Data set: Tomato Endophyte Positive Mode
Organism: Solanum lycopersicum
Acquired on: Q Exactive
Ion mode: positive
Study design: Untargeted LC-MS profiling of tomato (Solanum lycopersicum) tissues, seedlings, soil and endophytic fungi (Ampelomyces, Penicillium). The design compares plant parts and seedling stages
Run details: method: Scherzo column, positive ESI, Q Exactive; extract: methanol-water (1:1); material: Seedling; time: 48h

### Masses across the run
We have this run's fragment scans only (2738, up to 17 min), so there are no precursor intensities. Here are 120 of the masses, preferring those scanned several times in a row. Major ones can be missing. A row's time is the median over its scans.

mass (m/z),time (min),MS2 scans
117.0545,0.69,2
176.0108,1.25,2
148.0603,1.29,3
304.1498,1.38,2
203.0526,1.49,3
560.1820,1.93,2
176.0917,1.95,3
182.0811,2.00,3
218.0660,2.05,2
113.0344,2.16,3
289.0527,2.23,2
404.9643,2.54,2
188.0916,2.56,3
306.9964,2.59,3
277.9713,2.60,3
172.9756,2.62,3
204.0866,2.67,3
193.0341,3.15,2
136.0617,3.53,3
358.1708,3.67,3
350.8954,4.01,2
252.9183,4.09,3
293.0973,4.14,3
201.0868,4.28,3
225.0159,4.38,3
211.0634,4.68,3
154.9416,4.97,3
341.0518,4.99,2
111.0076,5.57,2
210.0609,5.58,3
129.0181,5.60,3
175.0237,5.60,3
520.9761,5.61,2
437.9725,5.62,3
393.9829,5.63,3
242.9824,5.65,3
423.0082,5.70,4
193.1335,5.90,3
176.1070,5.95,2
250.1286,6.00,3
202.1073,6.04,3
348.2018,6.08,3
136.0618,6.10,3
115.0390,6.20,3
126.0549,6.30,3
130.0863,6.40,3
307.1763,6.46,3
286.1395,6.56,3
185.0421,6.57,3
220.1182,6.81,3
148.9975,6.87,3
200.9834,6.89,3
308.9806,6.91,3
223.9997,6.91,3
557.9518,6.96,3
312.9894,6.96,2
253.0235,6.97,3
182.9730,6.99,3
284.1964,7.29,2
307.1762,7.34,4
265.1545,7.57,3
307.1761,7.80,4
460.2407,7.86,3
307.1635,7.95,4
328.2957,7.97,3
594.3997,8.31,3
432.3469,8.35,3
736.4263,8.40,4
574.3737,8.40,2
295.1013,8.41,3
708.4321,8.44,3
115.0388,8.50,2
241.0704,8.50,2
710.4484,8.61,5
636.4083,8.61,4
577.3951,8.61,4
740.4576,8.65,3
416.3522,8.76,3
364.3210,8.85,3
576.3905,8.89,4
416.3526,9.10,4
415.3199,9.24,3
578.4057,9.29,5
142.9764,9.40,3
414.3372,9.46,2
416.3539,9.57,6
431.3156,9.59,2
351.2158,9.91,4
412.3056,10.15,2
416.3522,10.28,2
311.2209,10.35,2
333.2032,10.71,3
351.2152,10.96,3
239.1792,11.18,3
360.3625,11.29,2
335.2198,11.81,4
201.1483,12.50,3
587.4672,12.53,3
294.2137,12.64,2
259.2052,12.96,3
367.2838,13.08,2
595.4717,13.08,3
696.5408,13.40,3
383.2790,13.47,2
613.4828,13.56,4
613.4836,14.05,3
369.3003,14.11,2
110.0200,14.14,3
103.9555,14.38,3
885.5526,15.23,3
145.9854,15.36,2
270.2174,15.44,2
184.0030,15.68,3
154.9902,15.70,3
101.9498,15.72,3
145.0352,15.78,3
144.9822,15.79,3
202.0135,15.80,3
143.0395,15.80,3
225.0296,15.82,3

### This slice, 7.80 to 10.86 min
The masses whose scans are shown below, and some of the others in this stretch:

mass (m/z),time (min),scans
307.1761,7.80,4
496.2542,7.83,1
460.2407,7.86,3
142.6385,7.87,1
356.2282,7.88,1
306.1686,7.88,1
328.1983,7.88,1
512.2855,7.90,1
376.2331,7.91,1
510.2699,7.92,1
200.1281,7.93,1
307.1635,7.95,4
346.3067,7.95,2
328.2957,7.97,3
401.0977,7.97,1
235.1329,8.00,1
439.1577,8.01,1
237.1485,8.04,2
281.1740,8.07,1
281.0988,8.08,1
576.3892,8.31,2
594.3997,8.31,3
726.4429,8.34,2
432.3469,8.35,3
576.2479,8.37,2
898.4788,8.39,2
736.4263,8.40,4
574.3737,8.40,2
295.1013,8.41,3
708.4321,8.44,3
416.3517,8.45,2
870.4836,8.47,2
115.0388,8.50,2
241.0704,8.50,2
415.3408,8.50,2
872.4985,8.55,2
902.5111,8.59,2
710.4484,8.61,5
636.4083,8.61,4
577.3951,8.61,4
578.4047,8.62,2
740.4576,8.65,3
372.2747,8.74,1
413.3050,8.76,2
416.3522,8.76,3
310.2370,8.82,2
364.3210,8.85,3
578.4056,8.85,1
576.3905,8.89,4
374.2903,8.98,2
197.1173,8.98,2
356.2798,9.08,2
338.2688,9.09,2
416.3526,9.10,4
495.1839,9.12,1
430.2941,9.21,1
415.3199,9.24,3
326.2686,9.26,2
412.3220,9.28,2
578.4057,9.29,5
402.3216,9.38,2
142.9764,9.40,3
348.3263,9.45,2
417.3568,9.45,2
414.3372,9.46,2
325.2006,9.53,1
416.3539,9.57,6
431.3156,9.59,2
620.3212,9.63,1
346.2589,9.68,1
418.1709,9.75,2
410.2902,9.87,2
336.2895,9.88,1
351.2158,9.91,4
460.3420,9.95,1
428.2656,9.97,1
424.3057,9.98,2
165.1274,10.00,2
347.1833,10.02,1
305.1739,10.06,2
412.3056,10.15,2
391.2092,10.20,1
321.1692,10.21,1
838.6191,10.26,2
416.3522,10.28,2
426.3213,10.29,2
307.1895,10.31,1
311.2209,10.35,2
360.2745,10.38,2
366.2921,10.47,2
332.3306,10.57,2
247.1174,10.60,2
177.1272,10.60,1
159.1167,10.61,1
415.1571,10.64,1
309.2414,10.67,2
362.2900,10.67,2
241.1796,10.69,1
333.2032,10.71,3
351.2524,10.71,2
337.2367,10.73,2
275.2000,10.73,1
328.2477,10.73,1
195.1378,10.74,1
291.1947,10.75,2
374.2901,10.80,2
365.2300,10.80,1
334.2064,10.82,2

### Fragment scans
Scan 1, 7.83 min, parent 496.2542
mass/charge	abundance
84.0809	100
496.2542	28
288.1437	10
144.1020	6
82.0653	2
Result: Ion formula probably C25H38NO9+.
Assigned peaks: 84.0809 C5H10N+; 144.1020 C7H14NO2+; 288.1437 C13H22NO6+; 496.2542 C25H38NO9+ (precursor)

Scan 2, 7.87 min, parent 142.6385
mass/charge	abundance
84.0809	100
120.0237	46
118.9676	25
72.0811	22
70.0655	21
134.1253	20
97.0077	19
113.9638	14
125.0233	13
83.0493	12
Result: No annotation.

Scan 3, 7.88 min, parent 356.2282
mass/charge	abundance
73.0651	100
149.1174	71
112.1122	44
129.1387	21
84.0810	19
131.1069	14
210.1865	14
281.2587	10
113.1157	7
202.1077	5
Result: Formula candidates: C15H34NO8+, score 0.39. Fragments with one fitting formula: 149.1174 C7H17O3+, 131.1069 C7H15O2+, 129.1387 C7H17N2+, 112.1122 C7H14N+, 84.0810 C5H10N+, 73.0651 C4H9O+. Possible markers: 84.0810 (lysine or pipecolate immonium).

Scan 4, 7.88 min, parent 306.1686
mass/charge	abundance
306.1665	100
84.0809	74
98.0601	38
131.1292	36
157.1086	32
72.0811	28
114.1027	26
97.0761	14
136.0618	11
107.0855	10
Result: Fragments with one fitting formula: 136.0618 C5H6N5+, 131.1292 C5H15N4+, 114.1027 C5H12N3+, 107.0855 C8H11+, 98.0601 C5H8NO+, 97.0761 C5H9N2+, 84.0809 C5H10N+, 72.0811 C4H10N+. Possible markers: 84.0809 (lysine or pipecolate immonium).

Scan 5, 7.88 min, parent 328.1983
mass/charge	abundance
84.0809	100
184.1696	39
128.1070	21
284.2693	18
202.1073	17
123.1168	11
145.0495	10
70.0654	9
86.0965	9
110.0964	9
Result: Fragments with one fitting formula: 128.1070 C7H14NO+, 123.1168 C9H15+, 110.0964 C7H12N+, 86.0965 C5H12N+, 84.0809 C5H10N+, 70.0654 C4H8N+. Possible markers: 84.0809 (lysine or pipecolate immonium).

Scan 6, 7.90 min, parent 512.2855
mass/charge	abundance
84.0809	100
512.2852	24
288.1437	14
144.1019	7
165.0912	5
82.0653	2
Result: Formula candidates: C26H42NO9+, score 0.82; C27H46NO4S2+, score 0.14. If C26H42NO9+: peaks explained: 288.1437 C13H22NO6+, 165.0912 C10H13O2+.

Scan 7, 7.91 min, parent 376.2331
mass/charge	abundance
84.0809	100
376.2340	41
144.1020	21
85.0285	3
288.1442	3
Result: Ion formula probably C18H34NO7+.
Assigned peaks: 84.0809 C5H10N+; 144.1020 C7H14NO2+; 376.2340 C18H34NO7+ (precursor)

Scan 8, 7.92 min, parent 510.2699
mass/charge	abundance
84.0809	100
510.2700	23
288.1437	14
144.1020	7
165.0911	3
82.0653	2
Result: Ion formula probably C26H40NO9+. This ion alone may not settle the call.
Assigned peaks: 84.0809 C5H10N+; 144.1020 C7H14NO2+; 288.1437 C13H22NO6+; 510.2700 C26H40NO9+ (precursor)

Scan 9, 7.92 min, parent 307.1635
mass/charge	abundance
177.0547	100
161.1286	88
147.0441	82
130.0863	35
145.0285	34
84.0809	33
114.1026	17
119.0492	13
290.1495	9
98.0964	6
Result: C16H23N2O4+; most likely C16H22N2O4 as [M+H]+. No structure assigned. This scan alone may not settle the call.
Assigned peaks: 84.0809 C5H10N+; 98.0964 C6H12N+; 119.0492 C8H7O+; 130.0863 C6H12NO2+; 145.0285 C9H5O2+; 147.0441 C9H7O2+; 161.1286 C7H17N2O2+; 177.0547 C10H9O3+

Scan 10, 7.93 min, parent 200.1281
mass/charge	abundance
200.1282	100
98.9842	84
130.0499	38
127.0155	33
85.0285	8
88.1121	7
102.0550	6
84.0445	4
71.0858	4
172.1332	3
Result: Ion formula C10H18NO3+; adduct and structure open. This ion alone may not settle the call.

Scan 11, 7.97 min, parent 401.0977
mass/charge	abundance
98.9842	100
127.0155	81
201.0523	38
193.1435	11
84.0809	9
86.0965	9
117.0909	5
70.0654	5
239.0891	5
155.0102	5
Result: Ion formula probably C10H27O12P2+. This scan alone may not settle the call.
Assigned peaks: 98.9842 H4O4P+; 117.0909 C6H13O2+; 127.0155 C2H8O4P+; 155.0102 C3H8O5P+; 193.1435 C9H21O4+; 201.0523 C5H14O6P+
Possible structures for C5H13O6P [2M+H]+ (probability): 2,3-dihydroxypropyl ethyl hydrogen phosphate, CCOP(=O)(O)OCC(O)CO, p=0.26; 1,3-dihydroxypropan-2-yl ethyl hydrogen phosphate, CCOP(=O)(O)OC(CO)CO, p=0.14; something else, p=0.60

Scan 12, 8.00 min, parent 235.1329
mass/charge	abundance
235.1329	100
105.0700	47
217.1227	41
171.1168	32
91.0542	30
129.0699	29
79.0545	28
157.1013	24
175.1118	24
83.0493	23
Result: Precursor loses H2O to 217.1227, C2H4O2 to 175.1118, CH2O2 + H2O to 171.1168. Fragments with one fitting formula: 171.1168 C13H15+, 157.1013 C12H13+, 129.0699 C10H9+, 105.0700 C8H9+, 91.0542 C7H7+, 83.0493 C5H7O+, 79.0545 C6H7+. Possible markers: 91.0542 (benzyl or tropylium).

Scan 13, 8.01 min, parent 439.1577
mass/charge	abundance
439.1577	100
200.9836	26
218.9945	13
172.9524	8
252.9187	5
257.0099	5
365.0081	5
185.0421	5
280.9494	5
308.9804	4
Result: Ion formula C19H28NaO10+; adduct and structure open. This scan alone may not settle the call.

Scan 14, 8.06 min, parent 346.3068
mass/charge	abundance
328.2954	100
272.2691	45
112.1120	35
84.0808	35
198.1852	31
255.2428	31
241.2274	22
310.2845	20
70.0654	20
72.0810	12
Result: Ion formula probably C18H40N3O3+. This scan alone may not settle the call.
Assigned peaks: 70.0654 C4H8N+; 72.0810 C4H10N+; 84.0808 C5H10N+; 112.1120 C7H14N+; 198.1852 C12H24NO+; 241.2274 C14H29N2O+; 255.2428 C15H31N2O+ (C3H9NO2 lost); 272.2691 C15H34N3O+ (C3H6O2 lost); 310.2845 C18H36N3O+ (2 H2O lost); 328.2954 C18H38N3O2+ (H2O lost)

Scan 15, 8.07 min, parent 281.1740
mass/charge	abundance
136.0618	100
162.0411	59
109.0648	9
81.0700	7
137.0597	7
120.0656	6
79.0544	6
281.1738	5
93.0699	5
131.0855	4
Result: Ion formula probably C16H25O4+. This scan alone may not settle the call. Much of the strong signal is not assigned to this ion.

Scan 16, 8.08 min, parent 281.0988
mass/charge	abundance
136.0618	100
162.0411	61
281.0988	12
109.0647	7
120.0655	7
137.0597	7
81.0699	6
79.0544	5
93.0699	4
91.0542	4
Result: [M+H]+ of C10H12N6O4; best candidate, uncertain: 3-hydroxy-2-(7H-purin-6-ylcarbamoylamino)butanoic acid, CC(O)C(NC(=O)Nc1ncnc2nc[nH]c12)C(=O)O.
Assigned peaks: 79.0544 C6H7+; 81.0699 C6H9+; 120.0655 C4H10NO3+; 136.0618 C5H6N5+; 162.0411 C6H4N5O+; 281.0988 C10H13N6O4+ (precursor)
Possible structures for C10H12N6O4 [M+H]+ (probability): 3-hydroxy-2-(7H-purin-6-ylcarbamoylamino)butanoic acid, CC(O)C(NC(=O)Nc1ncnc2nc[nH]c12)C(=O)O, p=0.62; something else, p=0.38

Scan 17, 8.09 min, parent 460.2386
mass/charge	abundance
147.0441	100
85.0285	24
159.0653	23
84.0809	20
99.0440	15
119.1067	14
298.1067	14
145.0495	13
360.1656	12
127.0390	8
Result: Ion formula probably C18H38NO12+. This scan alone may not settle the call.
Assigned peaks: 85.0285 C4H5O2+; 99.0440 C5H7O2+; 119.1067 C6H15O2+; 127.0390 C6H7O3+; 145.0495 C6H9O4+; 147.0441 C9H7O2+; 159.0653 C7H11O4+; 360.1656 C16H26NO8+

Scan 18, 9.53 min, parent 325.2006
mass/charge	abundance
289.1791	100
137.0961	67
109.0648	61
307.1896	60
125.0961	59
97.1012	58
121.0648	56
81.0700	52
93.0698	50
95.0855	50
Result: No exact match. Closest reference: FA 18:3;O2 ([M+H-H2O]+ 293.2111), shifted by +31.9898 (+O2). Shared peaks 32, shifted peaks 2. That gives C18H29O5+. The link is tentative.
Assigned peaks: 81.0700 C6H9+; 93.0698 C7H9+; 95.0855 C7H11+; 97.1012 C7H13+; 109.0648 C7H9O+; 121.0648 C8H9O+; 125.0961 C8H13O+; 137.0961 C9H13O+; 307.1896 C18H27O4+ (H2O lost)

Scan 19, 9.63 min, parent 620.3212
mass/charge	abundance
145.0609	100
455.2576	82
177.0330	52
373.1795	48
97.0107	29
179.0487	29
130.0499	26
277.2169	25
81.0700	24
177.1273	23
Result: Fragments with one fitting formula: 145.0609 C5H9N2O3+, 130.0499 C5H8NO3+, 81.0700 C6H9+.

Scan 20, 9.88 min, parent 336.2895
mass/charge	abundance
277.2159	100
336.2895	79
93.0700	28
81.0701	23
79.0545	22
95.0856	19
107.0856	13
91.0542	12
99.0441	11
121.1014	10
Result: Ion formula C21H38NO2+; adduct and structure open. Class: Organonitrogen compounds.
Assigned peaks: 79.0545 C6H7+; 81.0701 C6H9+; 91.0542 C7H7+; 93.0700 C7H9+; 95.0856 C7H11+; 99.0441 C5H7O2+; 107.0856 C8H11+; 121.1014 C9H13+; 277.2159 C18H29O2+ (C3H9N lost); 336.2895 C21H38NO2+ (precursor)

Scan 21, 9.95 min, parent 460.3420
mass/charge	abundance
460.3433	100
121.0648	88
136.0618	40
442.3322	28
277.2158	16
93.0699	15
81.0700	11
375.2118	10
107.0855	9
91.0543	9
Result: Ion formula C28H46NO4+; adduct and structure open.
Assigned peaks: 81.0700 C6H9+; 91.0543 C7H7+; 93.0699 C7H9+; 107.0855 C8H11+; 121.0648 C8H9O+; 277.2158 C18H29O2+; 442.3322 C28H44NO3+ (H2O lost); 460.3433 C28H46NO4+ (precursor)

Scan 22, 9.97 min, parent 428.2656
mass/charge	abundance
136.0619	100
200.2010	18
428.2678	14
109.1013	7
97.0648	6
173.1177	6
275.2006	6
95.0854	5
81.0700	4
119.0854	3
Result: Formula candidates: C23H34N5O3+, score 0.27. Fragments with one fitting formula: 173.1177 C9H17O3+, 136.0619 C5H6N5+, 109.1013 C8H13+, 97.0648 C6H9O+. Possible markers: 136.0619 (protonated adenine).

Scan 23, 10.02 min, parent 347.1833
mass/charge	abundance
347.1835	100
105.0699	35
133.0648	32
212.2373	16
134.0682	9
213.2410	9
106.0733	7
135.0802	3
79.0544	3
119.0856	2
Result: Ion formula C18H28NaO5+; adduct and structure open. This ion alone may not settle the call.
Assigned peaks: 79.0544 C6H7+; 105.0699 C8H9+; 119.0856 C9H11+; 133.0648 C9H9O+; 135.0802 C9H11O+; 347.1835 C18H28NaO5+ (precursor)

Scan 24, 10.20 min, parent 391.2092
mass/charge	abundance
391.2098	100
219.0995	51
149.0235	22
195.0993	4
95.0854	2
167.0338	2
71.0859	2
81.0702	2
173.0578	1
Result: C20H32NaO6+; most likely C20H32O6 as [M+Na]+. No structure assigned.
Assigned peaks: 95.0854 C7H11+; 149.0235 C8H5O3+; 167.0338 C8H7O4+; 195.0993 C9H16NaO3+; 219.0995 C11H16NaO3+; 391.2098 C20H32NaO6+ (precursor)

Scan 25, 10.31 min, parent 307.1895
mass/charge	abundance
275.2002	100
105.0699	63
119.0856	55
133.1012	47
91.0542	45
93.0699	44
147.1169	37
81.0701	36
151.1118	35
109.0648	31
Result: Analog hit: FA 18:2;O3 | [M+H-H2O]+ | delta -4.0313 | -H4. (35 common, 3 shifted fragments) That gives C18H27O4+. The scaffold is a hypothesis.
Assigned peaks: 81.0701 C6H9+; 91.0542 C7H7+; 93.0699 C7H9+; 105.0699 C8H9+; 109.0648 C7H9O+; 119.0856 C9H11+; 133.1012 C10H13+; 147.1169 C11H15+; 151.1118 C10H15O+

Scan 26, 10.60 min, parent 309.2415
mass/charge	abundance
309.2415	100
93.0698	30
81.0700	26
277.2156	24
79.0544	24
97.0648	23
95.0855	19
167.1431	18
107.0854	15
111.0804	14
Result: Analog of FA 18:2; mass difference +27.9949, +CO. (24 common, 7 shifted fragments) Formula C19H32O3, [M+H]+. Treat the relationship as a lead only.
Assigned peaks: 79.0544 C6H7+; 81.0700 C6H9+; 93.0698 C7H9+; 95.0855 C7H11+; 97.0648 C6H9O+; 107.0854 C8H11+; 111.0804 C7H11O+; 309.2415 C19H33O3+ (precursor)

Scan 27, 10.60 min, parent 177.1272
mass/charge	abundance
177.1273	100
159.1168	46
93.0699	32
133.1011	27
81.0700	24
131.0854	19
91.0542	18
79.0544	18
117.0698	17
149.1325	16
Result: Ion formula C12H17O+; adduct and structure open.
Assigned peaks: 79.0544 C6H7+ (C6H10O lost); 81.0700 C6H9+ (C6H8O lost); 91.0542 C7H7+ (C5H10O lost); 93.0699 C7H9+ (C5H8O lost); 117.0698 C9H9+ (C3H8O lost); 131.0854 C10H11+ (C2H6O lost); 133.1011 C10H13+ (C2H4O lost); 149.1325 C11H17+ (CO lost); 159.1168 C12H15+ (H2O lost); 177.1273 C12H17O+ (precursor)

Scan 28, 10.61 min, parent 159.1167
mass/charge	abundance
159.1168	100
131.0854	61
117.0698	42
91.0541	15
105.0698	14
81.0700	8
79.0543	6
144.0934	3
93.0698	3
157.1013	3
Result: Ion formula C12H15+; adduct and structure open.
Assigned peaks: 79.0543 C6H7+ (C6H8 lost); 81.0700 C6H9+ (C6H6 lost); 91.0541 C7H7+ (C5H8 lost); 93.0698 C7H9+ (C5H6 lost); 105.0698 C8H9+ (C4H6 lost); 117.0698 C9H9+ (C3H6 lost); 131.0854 C10H11+ (C2H4 lost); 159.1168 C12H15+ (precursor)

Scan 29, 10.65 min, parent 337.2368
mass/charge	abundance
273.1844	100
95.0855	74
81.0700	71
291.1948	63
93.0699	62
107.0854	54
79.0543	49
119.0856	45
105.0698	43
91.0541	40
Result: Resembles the [M+H-H2O]+ spectrum of FA 18:3;O2 (m/z 293.2111); the precursor differs by +C2H4O. (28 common, 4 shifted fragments) That gives C20H33O4+. The link is tentative.
Assigned peaks: 79.0543 C6H7+; 81.0700 C6H9+; 91.0541 C7H7+; 93.0699 C7H9+; 95.0855 C7H11+; 105.0698 C8H9+; 107.0854 C8H11+; 119.0856 C9H11+

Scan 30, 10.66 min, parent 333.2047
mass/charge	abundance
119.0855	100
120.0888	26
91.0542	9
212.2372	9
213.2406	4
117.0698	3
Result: C18H30NaO4+; most likely C18H30O4 as [M+Na]+. No structure assigned.
Assigned peaks: 91.0542 C7H7+; 119.0855 C9H11+

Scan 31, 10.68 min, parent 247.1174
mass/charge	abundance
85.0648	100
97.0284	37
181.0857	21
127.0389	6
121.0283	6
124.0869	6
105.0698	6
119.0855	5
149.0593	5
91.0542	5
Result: Ion formula C11H19O6+; adduct and structure open.
Assigned peaks: 85.0648 C5H9O+; 91.0542 C7H7+; 97.0284 C5H5O2+; 105.0698 C8H9+; 119.0855 C9H11+; 121.0283 C7H5O2+; 127.0389 C6H7O3+; 149.0593 C9H9O2+; 181.0857 C10H13O3+

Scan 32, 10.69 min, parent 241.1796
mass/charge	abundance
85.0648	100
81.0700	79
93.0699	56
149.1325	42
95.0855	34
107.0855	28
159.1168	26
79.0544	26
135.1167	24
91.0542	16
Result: Ion formula C14H25O3+; adduct and structure open.
Assigned peaks: 79.0544 C6H7+; 81.0700 C6H9+; 85.0648 C5H9O+; 91.0542 C7H7+; 93.0699 C7H9+; 95.0855 C7H11+; 107.0855 C8H11+; 135.1167 C10H15+; 149.1325 C11H17+ (C3H8O3 lost); 159.1168 C12H15+

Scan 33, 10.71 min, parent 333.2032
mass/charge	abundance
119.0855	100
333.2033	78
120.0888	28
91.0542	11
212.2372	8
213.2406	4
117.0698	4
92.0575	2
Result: C18H30NaO4+; most likely C18H30O4 as [M+Na]+. No structure assigned.
Assigned peaks: 91.0542 C7H7+; 119.0855 C9H11+; 333.2033 C18H30NaO4+ (precursor)

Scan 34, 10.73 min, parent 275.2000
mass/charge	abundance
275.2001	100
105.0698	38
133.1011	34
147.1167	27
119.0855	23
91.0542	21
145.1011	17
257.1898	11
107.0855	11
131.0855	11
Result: Ion formula C18H27O2+; adduct and structure open. Class: Fatty Acyls.
Assigned peaks: 91.0542 C7H7+; 105.0698 C8H9+; 107.0855 C8H11+; 119.0855 C9H11+; 131.0855 C10H11+; 133.1011 C10H13+; 145.1011 C11H13+; 147.1167 C11H15+; 257.1898 C18H25O+ (H2O lost); 275.2001 C18H27O2+ (precursor)

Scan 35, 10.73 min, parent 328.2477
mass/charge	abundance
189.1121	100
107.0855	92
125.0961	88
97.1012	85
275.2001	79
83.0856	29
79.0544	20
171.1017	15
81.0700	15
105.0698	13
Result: Elutes with scan 30, and the two masses fit one molecule, C18H30O4, as [M+Na]+ there and [M+NH4]+ here. So this ion is probably C18H34NO4+.
Assigned peaks: 79.0544 C6H7+; 81.0700 C6H9+; 83.0856 C6H11+; 97.1012 C7H13+; 105.0698 C8H9+; 107.0855 C8H11+; 125.0961 C8H13O+; 171.1017 C9H15O3+; 189.1121 C9H17O4+; 275.2001 C18H27O2+ (2 H2O + NH3 lost)

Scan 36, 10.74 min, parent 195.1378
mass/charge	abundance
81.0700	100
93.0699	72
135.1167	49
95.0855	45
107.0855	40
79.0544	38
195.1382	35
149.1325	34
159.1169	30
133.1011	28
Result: Ion formula C12H19O2+; adduct and structure open. Possibly formed in the source.
Assigned peaks: 79.0544 C6H7+; 81.0700 C6H9+; 93.0699 C7H9+; 95.0855 C7H11+; 107.0855 C8H11+ (C4H8O2 lost); 133.1011 C10H13+ (C2H6O2 lost); 135.1167 C10H15+ (C2H4O2 lost); 149.1325 C11H17+ (CH2O2 lost); 159.1169 C12H15+ (2 H2O lost); 195.1382 C12H19O2+ (precursor)

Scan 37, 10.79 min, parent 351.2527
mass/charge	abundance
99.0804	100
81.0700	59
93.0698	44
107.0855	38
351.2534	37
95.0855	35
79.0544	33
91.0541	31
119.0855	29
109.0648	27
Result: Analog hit: 5-(1,2,4a,5-tetramethyl-7-oxo-3,4,8,8a-tetrahydro-2H-naphthalen-1-yl)-3-methylpentanoic acid | CC1=CC(=O)CC2C1(C)CCC(C)C2(C)CCC(C)CC(=O)O | [M+H]+ | delta +30.0106 | +CH2O. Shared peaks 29, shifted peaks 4. Likely C21H34O4, observed as [M+H]+. Treat the relationship as a lead only.
Assigned peaks: 79.0544 C6H7+; 81.0700 C6H9+; 91.0541 C7H7+; 93.0698 C7H9+; 95.0855 C7H11+; 99.0804 C6H11O+; 107.0855 C8H11+; 109.0648 C7H9O+; 119.0855 C9H11+; 351.2534 C21H35O4+ (precursor)

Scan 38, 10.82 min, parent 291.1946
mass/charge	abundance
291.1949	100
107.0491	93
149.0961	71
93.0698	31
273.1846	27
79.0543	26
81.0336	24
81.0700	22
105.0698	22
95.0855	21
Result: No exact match. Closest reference: FA 18:3;O ([M+H-H2O]+ 277.2162), shifted by +13.9793 (+O -H2). (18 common, 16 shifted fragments) That gives C18H27O3+. Most simply CH2 oxidized to a carbonyl, position undetermined. The scaffold is a hypothesis.
Assigned peaks: 79.0543 C6H7+; 81.0336 C5H5O+; 81.0700 C6H9+; 93.0698 C7H9+; 95.0855 C7H11+; 105.0698 C8H9+; 107.0491 C7H7O+; 149.0961 C10H13O+; 273.1846 C18H25O2+ (H2O lost); 291.1949 C18H27O3+ (precursor)

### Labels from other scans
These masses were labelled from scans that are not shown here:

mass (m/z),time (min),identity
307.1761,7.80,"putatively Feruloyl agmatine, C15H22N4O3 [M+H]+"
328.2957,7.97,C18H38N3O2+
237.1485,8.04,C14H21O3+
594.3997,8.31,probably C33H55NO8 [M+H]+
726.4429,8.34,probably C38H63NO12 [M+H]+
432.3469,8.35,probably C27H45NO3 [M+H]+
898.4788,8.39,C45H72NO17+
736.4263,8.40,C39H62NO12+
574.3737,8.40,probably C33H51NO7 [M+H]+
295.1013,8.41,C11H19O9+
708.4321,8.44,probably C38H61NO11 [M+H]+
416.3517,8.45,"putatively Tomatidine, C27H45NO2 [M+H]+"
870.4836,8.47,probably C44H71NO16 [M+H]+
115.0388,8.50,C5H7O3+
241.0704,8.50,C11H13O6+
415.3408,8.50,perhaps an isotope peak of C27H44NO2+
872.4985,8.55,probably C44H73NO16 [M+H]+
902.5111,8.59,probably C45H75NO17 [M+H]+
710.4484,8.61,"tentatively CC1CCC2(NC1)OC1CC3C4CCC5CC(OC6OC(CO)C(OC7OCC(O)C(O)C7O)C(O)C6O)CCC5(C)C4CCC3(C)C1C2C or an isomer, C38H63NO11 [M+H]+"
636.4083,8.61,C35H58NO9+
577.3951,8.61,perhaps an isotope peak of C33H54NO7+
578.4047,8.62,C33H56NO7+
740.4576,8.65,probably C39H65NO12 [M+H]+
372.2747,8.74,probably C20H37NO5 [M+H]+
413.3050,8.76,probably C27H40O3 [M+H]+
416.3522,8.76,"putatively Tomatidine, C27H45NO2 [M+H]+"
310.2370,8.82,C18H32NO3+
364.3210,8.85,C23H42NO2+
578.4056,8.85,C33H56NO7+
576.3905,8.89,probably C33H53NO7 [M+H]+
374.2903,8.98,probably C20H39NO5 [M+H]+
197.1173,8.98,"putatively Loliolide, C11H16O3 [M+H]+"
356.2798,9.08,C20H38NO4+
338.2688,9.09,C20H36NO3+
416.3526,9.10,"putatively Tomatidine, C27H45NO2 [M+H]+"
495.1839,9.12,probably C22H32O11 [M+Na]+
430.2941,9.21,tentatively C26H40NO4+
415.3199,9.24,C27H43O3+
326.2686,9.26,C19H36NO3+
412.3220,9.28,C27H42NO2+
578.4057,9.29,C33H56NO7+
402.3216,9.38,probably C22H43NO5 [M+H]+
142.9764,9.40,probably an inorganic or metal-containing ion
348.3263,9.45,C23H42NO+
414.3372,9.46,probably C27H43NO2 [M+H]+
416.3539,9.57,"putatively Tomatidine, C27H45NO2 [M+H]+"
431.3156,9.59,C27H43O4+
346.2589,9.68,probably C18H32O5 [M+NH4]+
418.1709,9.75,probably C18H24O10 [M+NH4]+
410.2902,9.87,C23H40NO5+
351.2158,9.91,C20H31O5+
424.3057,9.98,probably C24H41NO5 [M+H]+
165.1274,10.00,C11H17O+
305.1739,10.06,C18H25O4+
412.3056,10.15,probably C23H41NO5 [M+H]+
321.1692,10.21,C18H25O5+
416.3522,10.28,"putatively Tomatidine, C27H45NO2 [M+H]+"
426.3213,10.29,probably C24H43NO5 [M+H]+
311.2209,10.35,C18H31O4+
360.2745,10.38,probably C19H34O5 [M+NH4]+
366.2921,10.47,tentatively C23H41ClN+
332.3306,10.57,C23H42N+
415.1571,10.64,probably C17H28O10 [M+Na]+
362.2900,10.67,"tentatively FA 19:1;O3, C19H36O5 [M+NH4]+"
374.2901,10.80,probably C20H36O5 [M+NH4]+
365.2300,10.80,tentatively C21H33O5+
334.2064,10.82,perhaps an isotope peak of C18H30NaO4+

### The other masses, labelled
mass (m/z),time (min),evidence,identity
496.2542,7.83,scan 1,tentatively C25H38NO9+
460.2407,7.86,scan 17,tentatively C18H38NO12+
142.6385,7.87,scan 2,unlabelled
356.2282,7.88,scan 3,unlabelled
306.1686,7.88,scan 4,unlabelled
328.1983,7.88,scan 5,unlabelled
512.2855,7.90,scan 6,unlabelled
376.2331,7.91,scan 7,tentatively C18H34NO7+
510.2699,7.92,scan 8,tentatively C26H40NO9+
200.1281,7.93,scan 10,probably C10H18NO3+
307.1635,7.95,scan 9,probably C16H22N2O4 [M+H]+
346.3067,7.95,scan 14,tentatively C18H40N3O3+
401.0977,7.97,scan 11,tentatively C10H27O12P2+
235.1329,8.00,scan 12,unlabelled
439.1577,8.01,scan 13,probably C19H28NaO10+
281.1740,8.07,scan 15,tentatively C16H25O4+ (the spectrum may be mixed)
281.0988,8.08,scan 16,"tentatively 3-hydroxy-2-(7H-purin-6-ylcarbamoylamino)butanoic acid, C10H12N6O4 [M+H]+"
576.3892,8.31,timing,probably [M+H-H2O]+ of the molecule that gives 594.3997 (C33H55NO8)
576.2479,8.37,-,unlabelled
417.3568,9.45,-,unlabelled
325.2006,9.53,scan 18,C18H29O5+
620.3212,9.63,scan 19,unlabelled
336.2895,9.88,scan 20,C21H38NO2+
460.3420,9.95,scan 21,C28H46NO4+
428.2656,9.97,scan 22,unlabelled
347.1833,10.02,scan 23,probably C18H28NaO5+
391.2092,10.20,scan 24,probably C20H32O6 [M+Na]+
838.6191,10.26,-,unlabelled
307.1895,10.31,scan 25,C18H27O4+
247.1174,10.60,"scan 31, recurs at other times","C11H19O6+ (perhaps background, or a peak's tail)"
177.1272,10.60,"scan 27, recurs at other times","C12H17O+ (perhaps background, or a peak's tail)"
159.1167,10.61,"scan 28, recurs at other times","C12H15+ (perhaps background, or a peak's tail)"
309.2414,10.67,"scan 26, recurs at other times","probably C19H32O3 [M+H]+ (perhaps background, or a peak's tail)"
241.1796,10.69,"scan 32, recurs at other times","C14H25O3+ (perhaps background, or a peak's tail)"
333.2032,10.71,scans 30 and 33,probably C18H30O4 [M+Na]+
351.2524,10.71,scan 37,probably C21H34O4 [M+H]+
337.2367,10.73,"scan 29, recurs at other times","C20H33O4+ (perhaps background, or a peak's tail)"
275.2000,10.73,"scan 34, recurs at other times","C18H27O2+ (perhaps background, or a peak's tail)"
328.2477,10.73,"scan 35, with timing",probably [M+NH4]+ of the molecule that gives 333.2032 (C18H30O4)
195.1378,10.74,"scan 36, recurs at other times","C12H19O2+ (perhaps background, or a peak's tail)"
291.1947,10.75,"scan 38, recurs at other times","C18H27O3+ (perhaps background, or a peak's tail)"

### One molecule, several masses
- At 8.31 min, 2 masses probably come from one molecule, C33H55NO8: 594.3997 [M+H]+ and 576.3892 [M+H-H2O]+.
- At 10.71 min, 2 masses probably come from one molecule, C18H30O4: 333.2032 [M+Na]+ and 328.2477 [M+NH4]+.